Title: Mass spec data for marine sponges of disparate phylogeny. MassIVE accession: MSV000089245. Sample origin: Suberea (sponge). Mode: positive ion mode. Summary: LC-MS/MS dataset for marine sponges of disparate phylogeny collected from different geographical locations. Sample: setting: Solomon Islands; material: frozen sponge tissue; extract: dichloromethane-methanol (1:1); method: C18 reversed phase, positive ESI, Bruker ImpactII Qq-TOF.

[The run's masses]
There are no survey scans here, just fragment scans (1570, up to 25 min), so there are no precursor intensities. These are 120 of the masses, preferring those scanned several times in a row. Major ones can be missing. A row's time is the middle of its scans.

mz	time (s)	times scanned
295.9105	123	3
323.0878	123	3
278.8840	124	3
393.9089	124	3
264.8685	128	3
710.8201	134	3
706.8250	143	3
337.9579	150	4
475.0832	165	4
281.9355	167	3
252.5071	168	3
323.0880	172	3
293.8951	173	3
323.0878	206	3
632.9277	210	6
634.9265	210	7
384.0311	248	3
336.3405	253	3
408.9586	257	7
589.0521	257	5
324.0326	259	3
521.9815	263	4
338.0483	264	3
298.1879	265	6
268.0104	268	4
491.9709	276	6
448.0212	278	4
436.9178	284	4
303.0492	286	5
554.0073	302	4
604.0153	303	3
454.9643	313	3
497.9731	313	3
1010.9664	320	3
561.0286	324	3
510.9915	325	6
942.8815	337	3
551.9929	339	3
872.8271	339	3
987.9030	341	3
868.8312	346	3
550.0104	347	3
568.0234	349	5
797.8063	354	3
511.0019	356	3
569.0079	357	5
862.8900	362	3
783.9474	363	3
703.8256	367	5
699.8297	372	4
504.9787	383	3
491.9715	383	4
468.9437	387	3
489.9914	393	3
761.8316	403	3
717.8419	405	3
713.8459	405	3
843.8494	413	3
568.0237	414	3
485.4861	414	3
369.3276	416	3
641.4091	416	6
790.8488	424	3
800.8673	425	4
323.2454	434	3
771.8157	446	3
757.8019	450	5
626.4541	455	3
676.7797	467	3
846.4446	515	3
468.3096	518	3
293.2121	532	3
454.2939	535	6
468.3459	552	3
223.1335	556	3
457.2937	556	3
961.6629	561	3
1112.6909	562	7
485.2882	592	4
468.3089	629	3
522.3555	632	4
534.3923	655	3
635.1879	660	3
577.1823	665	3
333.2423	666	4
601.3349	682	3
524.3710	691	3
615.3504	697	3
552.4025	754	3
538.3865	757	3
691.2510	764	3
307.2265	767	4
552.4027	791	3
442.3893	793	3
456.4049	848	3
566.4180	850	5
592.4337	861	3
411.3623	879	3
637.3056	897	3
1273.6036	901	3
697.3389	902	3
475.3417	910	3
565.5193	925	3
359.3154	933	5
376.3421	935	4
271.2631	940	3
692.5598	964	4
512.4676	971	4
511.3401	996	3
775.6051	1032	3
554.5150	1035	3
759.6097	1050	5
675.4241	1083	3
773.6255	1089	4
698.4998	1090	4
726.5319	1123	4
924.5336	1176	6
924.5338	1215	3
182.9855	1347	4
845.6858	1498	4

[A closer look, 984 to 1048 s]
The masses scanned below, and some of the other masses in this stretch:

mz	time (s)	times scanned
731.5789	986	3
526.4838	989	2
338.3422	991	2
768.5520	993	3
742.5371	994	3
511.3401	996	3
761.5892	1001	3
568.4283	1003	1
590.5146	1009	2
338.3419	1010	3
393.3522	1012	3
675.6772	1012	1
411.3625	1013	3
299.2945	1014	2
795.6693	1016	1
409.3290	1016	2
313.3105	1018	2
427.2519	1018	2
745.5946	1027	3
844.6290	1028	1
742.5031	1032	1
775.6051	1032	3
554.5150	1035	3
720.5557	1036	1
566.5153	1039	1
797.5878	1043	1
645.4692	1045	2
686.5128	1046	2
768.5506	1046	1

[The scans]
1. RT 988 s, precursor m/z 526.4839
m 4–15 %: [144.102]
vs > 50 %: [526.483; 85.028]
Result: The ion is C32H64NO4+.
Peak formulas, by exact mass:
- 85.028 = C4H5O2+
- 144.102 = C7H14NO2+
- 526.483 = C32H64NO4+ precursor

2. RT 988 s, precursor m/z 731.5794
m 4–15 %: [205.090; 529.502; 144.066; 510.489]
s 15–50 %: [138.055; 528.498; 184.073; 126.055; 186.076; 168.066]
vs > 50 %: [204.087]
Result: Best ion formula, uncertain: C40H79N2O9+.
Candidates for C40H78N2O9 [M+H]+, with the chance of each:
- CCCCCCCCCCCCCCCC(=O)NC(COC1OC(CO)C(O)C(O)C1NC(C)=O)C(O)C(O)CCCCCCCCCC(C)C (in silico): 11%
- CCCCCCCCCCCCCCC(=O)NC(COC1OC(CO)C(O)C(O)C1NC(C)=O)C(O)C(O)CCCCCCCCCCC(C)C (in silico): 4%
- other: 85%
Peak formulas, by exact mass:
- 126.055 = C6H8NO2+
- 138.055 = C7H8NO2+
- 144.066 = C6H10NO3+
- 168.066 = C8H10NO3+
- 186.076 = C8H12NO4+
- 204.087 = C8H14NO5+
- 510.489 = C32H64NO3+
- 528.498 = C32H66NO4+

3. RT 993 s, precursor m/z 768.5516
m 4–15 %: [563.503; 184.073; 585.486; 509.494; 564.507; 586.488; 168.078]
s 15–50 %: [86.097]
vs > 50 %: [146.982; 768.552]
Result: C41H80NNaO8P+; most likely C41H80NO8P as [M+Na]+. No structure assigned. Likely class: Glycerophospholipids.
Peak formulas, by exact mass:
- 86.097 = C5H12N+
- 146.982 = C2H5NaO4P+
- 509.494 = C33H65O3+
- 768.552 = C41H80NNaO8P+ precursor

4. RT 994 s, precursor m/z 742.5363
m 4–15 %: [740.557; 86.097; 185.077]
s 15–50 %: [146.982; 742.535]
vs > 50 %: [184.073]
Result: Best ion formula, uncertain: C39H78NNaO8P+. Likely class: Glycerophospholipids.
Peak formulas, by exact mass:
- 86.097 = C5H12N+
- 146.982 = C2H5NaO4P+
- 742.535 = C39H78NNaO8P+ precursor

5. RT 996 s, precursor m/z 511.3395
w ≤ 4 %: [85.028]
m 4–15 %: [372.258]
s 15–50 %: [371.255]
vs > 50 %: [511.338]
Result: Best ion formula, uncertain: C30H48NaO5+.
Peak formulas, by exact mass:
- 85.028 = C4H5O2+
- 371.255 = C22H36NaO3+
- 511.338 = C30H48NaO5+ precursor

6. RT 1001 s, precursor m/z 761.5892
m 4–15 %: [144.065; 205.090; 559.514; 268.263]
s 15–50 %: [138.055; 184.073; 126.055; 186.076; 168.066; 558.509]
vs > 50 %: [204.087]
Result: C41H81N2O10+; most likely C41H80N2O10 as [M+H]+. No structure assigned.
Candidates for C41H80N2O10 [M+H]+, with the chance of each:
- CCCCCCCCCCCCCCC(O)C(=O)NC(COC1OC(CO)C(O)C(O)C1NC(C)=O)C(O)C(O)CCCCCCCCCCC(C)C (in silico): 18%
- other: 82%
Peak formulas, by exact mass:
- 126.055 = C6H8NO2+
- 138.055 = C7H8NO2+
- 144.065 = C6H10NO3+
- 168.066 = C8H10NO3+
- 186.076 = C8H12NO4+
- 204.087 = C8H14NO5+
- 268.263 = C17H34NO+
- 558.509 = C33H68NO5+

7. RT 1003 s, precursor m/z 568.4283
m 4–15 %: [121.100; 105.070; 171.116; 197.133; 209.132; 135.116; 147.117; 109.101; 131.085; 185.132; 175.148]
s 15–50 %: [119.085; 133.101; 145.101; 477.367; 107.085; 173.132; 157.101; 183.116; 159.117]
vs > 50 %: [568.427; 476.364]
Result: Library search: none. Formula: undetermined. Fragments with one fitting formula: 173.132 C13H17+, 171.116 C13H15+, 159.117 C12H15+, 157.101 C12H13+, 147.117 C11H15+, 145.101 C11H13+, 135.116 C10H15+, 133.101 C10H13+, 131.085 C10H11+, 121.100 C9H13+, 119.085 C9H11+, 109.101 C8H13+, 107.085 C8H11+, 105.070 C8H9+.

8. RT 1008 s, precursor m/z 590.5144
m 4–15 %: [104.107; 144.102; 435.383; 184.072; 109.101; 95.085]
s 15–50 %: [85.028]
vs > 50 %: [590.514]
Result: Formula only (level 4): ion C37H68NO4+; adduct uncertain.
Peak formulas, by exact mass:
- 85.028 = C4H5O2+
- 95.085 = C7H11+
- 109.101 = C8H13+
- 435.383 = C28H51O3+
- 590.514 = C37H68NO4+ precursor

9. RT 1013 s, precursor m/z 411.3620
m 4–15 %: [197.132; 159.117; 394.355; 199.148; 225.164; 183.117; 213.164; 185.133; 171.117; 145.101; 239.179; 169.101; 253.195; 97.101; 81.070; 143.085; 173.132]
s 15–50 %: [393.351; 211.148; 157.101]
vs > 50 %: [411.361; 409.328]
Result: The ion is C29H47O+.
Peak formulas, by exact mass:
- 81.070 = C6H9+
- 97.101 = C7H13+
- 143.085 = C11H11+
- 145.101 = C11H13+
- 157.101 = C12H13+
- 159.117 = C12H15+
- 169.101 = C13H13+
- 171.117 = C13H15+
- 173.132 = C13H17+
- 183.117 = C14H15+
- 185.133 = C14H17+
- 197.132 = C15H17+
- 199.148 = C15H19+
- 211.148 = C16H19+
- 213.164 = C16H21+
- 225.164 = C17H21+
- 239.179 = C18H23+
- 253.195 = C19H25+
- 393.351 = C29H45+ loss of H2O
- 411.361 = C29H47O+ precursor

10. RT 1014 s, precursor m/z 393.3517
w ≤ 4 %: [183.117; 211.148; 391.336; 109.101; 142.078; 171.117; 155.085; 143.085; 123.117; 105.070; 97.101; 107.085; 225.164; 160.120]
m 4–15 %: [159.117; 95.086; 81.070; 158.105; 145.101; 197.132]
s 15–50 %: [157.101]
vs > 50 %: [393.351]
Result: The ion is C29H45+. This ion alone may not settle the call.
Peak formulas, by exact mass:
- 81.070 = C6H9+
- 95.086 = C7H11+
- 97.101 = C7H13+
- 105.070 = C8H9+
- 107.085 = C8H11+
- 109.101 = C8H13+
- 123.117 = C9H15+
- 143.085 = C11H11+
- 145.101 = C11H13+
- 155.085 = C12H11+
- 157.101 = C12H13+
- 159.117 = C12H15+
- 171.117 = C13H15+
- 183.117 = C14H15+
- 197.132 = C15H17+
- 211.148 = C16H19+
- 225.164 = C17H21+
- 393.351 = C29H45+ precursor

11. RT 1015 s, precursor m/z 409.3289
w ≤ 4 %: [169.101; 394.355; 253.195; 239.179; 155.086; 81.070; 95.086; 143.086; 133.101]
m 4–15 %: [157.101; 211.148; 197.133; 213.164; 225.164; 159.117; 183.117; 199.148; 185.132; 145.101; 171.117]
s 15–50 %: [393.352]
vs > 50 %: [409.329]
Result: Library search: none. Formula: undetermined. Fragments with one fitting formula: 171.117 C13H15+, 169.101 C13H13+, 159.117 C12H15+, 157.101 C12H13+, 155.086 C12H11+, 145.101 C11H13+, 143.086 C11H11+, 133.101 C10H13+, 95.086 C7H11+, 81.070 C6H9+.

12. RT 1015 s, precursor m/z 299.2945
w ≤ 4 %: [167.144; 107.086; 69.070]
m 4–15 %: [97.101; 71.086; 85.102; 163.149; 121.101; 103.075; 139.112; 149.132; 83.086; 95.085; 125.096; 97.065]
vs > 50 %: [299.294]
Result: C19H39O2+; most likely C19H38O2 as [M+H]+. No structure assigned. Likely class: Fatty Acyls.
Candidates for C19H38O2 [M+H]+, with the chance of each:
- Methyl stearate, CCCCCCCCCCCCCCCCCC(=O)OC: 44%
- other: 56%
Peak formulas, by exact mass:
- 69.070 = C5H9+
- 71.086 = C5H11+
- 83.086 = C6H11+
- 85.102 = C6H13+
- 95.085 = C7H11+
- 97.065 = C6H9O+
- 97.101 = C7H13+
- 103.075 = C5H11O2+
- 107.086 = C8H11+
- 121.101 = C9H13+
- 125.096 = C8H13O+
- 139.112 = C9H15O+
- 149.132 = C11H17+
- 163.149 = C12H19+
- 299.294 = C19H39O2+ precursor

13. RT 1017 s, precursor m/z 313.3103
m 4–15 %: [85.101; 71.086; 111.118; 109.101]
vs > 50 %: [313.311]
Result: C20H41O2+; most likely C20H40O2 as [M+H]+. No structure assigned.
Candidates for C20H40O2 [M+H]+, with the chance of each:
- Methyl nonadecanoate, CCCCCCCCCCCCCCCCCCC(=O)OC: 43%
- eicosanoate, CCCCCCCCCCCCCCCCCCCC(=O)O: 8%
- Octadecyl acetate, CCCCCCCCCCCCCCCCCCOC(C)=O: 5%
- other: 44%
Peak formulas, by exact mass:
- 71.086 = C5H11+
- 85.101 = C6H13+
- 109.101 = C8H13+
- 111.118 = C8H15+
- 313.311 = C20H41O2+ precursor

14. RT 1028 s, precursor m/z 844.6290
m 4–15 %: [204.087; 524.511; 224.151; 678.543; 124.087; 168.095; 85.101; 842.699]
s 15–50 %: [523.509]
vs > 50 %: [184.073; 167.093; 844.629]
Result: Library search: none. Formula: undetermined. Fragments with one fitting formula: 124.087 C6H10N3+, 85.101 C6H13+.

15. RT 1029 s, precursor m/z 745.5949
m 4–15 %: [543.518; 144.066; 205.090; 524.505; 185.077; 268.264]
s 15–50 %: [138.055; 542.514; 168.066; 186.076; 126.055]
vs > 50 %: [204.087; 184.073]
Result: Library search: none. Formula: undetermined. Neutral losses: C8H13NO5 to 542.514. Fragments with one fitting formula: 168.066 C8H10NO3+, 144.066 C6H10NO3+, 138.055 C7H8NO2+, 126.055 C6H8NO2+.

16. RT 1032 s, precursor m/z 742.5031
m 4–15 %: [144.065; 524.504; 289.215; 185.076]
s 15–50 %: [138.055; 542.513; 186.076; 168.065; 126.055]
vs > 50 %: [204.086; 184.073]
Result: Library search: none. Tentative formulas, best first: C40H73NO9P+ 0.74. Top candidate: [M+H]+ of C40H72NO9P. If C40H73NO9P+: peaks explained: 542.513 C33H68NO4+, 524.504 C33H66NO3+, 289.215 C19H29O2+, 204.086 C8H14NO5+, 184.073 C5H15NO4P+, 168.065 C8H10NO3+, 144.065 C6H10NO3+, 138.055 C7H8NO2+, 126.055 C6H8NO2+.

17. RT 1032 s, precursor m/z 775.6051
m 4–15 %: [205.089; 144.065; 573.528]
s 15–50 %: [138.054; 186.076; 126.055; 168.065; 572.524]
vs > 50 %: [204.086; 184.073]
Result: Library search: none. Formula: undetermined. Neutral losses: C8H13NO5 to 572.524. Fragments with one fitting formula: 144.065 C6H10NO3+.

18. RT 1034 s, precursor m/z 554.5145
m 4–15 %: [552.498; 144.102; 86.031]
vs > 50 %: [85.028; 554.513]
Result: The ion is C34H68NO4+. Likely class: Fatty Acyls.
Peak formulas, by exact mass:
- 85.028 = C4H5O2+
- 144.102 = C7H14NO2+
- 554.513 = C34H68NO4+ precursor

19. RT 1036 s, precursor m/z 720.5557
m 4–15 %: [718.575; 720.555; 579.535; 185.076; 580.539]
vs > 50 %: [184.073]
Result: The ion is C39H79NO8P+. Likely class: Glycerophospholipids.
Peak formulas, by exact mass:
- 184.073 = C5H15NO4P+
- 579.535 = C37H71O4+
- 720.555 = C39H79NO8P+ precursor

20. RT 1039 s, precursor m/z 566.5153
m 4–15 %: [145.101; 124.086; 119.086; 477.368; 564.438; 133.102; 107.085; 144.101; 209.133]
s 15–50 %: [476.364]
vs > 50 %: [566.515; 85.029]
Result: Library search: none. Tentative formulas, best first: C35H68NO4+ 0.80. If C35H68NO4+: fragments: 145.101 C11H13+, 133.102 C10H13+, 119.086 C9H11+, 107.085 C8H11+, 85.029 C4H5O2+.

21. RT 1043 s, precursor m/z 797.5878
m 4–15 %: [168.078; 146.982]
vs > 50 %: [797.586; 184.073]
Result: Best ion formula, uncertain: C45H83NO8P+.

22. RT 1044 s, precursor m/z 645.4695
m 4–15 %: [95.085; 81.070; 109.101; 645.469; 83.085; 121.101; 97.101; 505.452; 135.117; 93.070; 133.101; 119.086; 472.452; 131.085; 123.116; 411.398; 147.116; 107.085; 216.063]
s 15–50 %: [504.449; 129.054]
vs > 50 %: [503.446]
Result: Best ion formula, uncertain: C37H66NaO7+.
Peak formulas, by exact mass:
- 81.070 = C6H9+
- 83.085 = C6H11+
- 93.070 = C7H9+
- 95.085 = C7H11+
- 97.101 = C7H13+
- 107.085 = C8H11+
- 109.101 = C8H13+
- 119.086 = C9H11+
- 121.101 = C9H13+
- 123.116 = C9H15+
- 129.054 = C6H9O3+
- 131.085 = C10H11+
- 133.101 = C10H13+
- 135.117 = C10H15+
- 147.116 = C11H15+
- 411.398 = C30H51+
- 645.469 = C37H66NaO7+ precursor

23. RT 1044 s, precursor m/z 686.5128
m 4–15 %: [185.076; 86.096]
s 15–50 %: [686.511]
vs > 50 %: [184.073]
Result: Best ion formula, uncertain: C36H74NNaO7P+. This ion alone may not settle the call.
Peak formulas, by exact mass:
- 86.096 = C5H12N+
- 686.511 = C36H74NNaO7P+ precursor

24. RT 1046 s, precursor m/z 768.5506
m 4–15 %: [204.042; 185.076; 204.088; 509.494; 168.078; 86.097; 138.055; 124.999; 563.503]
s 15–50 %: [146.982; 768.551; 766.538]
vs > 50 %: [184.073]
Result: Best ion formula, uncertain: C43H79NO8P+.
Peak formulas, by exact mass:
- 86.097 = C5H12N+
- 124.999 = C2H6O4P+
- 138.055 = C7H8NO2+
- 168.078 = C5H15NO3P+
- 184.073 = C5H15NO4P+
- 204.042 = C7H11NO4P+
- 204.088 = C8H14NO5+
- 509.494 = C33H65O3+
- 563.503 = C36H67O4+
- 768.551 = C43H79NO8P+ precursor

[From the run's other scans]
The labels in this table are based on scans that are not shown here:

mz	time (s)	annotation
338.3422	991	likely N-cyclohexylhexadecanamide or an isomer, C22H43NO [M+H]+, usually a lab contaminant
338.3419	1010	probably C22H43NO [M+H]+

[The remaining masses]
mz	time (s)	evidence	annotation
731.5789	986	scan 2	tentatively C40H79N2O9+
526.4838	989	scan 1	C32H64NO4+
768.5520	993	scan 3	probably C41H80NO8P [M+Na]+
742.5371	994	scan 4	tentatively C39H78NNaO8P+
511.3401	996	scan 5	tentatively C30H48NaO5+
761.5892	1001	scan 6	probably C41H80N2O10 [M+H]+
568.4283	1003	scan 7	unassigned
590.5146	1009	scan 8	C37H68NO4+
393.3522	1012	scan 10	probably C29H45+
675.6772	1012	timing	probably [2M+H]+ of the molecule that gives 338.3419 (C22H43NO)
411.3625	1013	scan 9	C29H47O+
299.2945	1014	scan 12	probably C19H38O2 [M+H]+
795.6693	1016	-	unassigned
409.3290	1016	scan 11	unassigned
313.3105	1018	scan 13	probably C20H40O2 [M+H]+
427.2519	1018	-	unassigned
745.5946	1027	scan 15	unassigned
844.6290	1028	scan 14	unassigned
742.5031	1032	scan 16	unassigned
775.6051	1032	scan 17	unassigned
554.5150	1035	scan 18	C34H68NO4+
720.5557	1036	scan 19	C39H79NO8P+
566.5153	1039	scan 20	unassigned
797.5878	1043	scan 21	perhaps an isotope peak of C45H83NO8P+
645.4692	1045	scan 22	tentatively C37H66NaO7+
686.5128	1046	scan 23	tentatively C36H74NNaO7P+
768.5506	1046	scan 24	tentatively C43H79NO8P+

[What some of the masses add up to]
- At 1010 s, 2 masses probably come from one molecule, C22H43NO: 338.3419 [M+H]+ and 675.6772 [2M+H]+.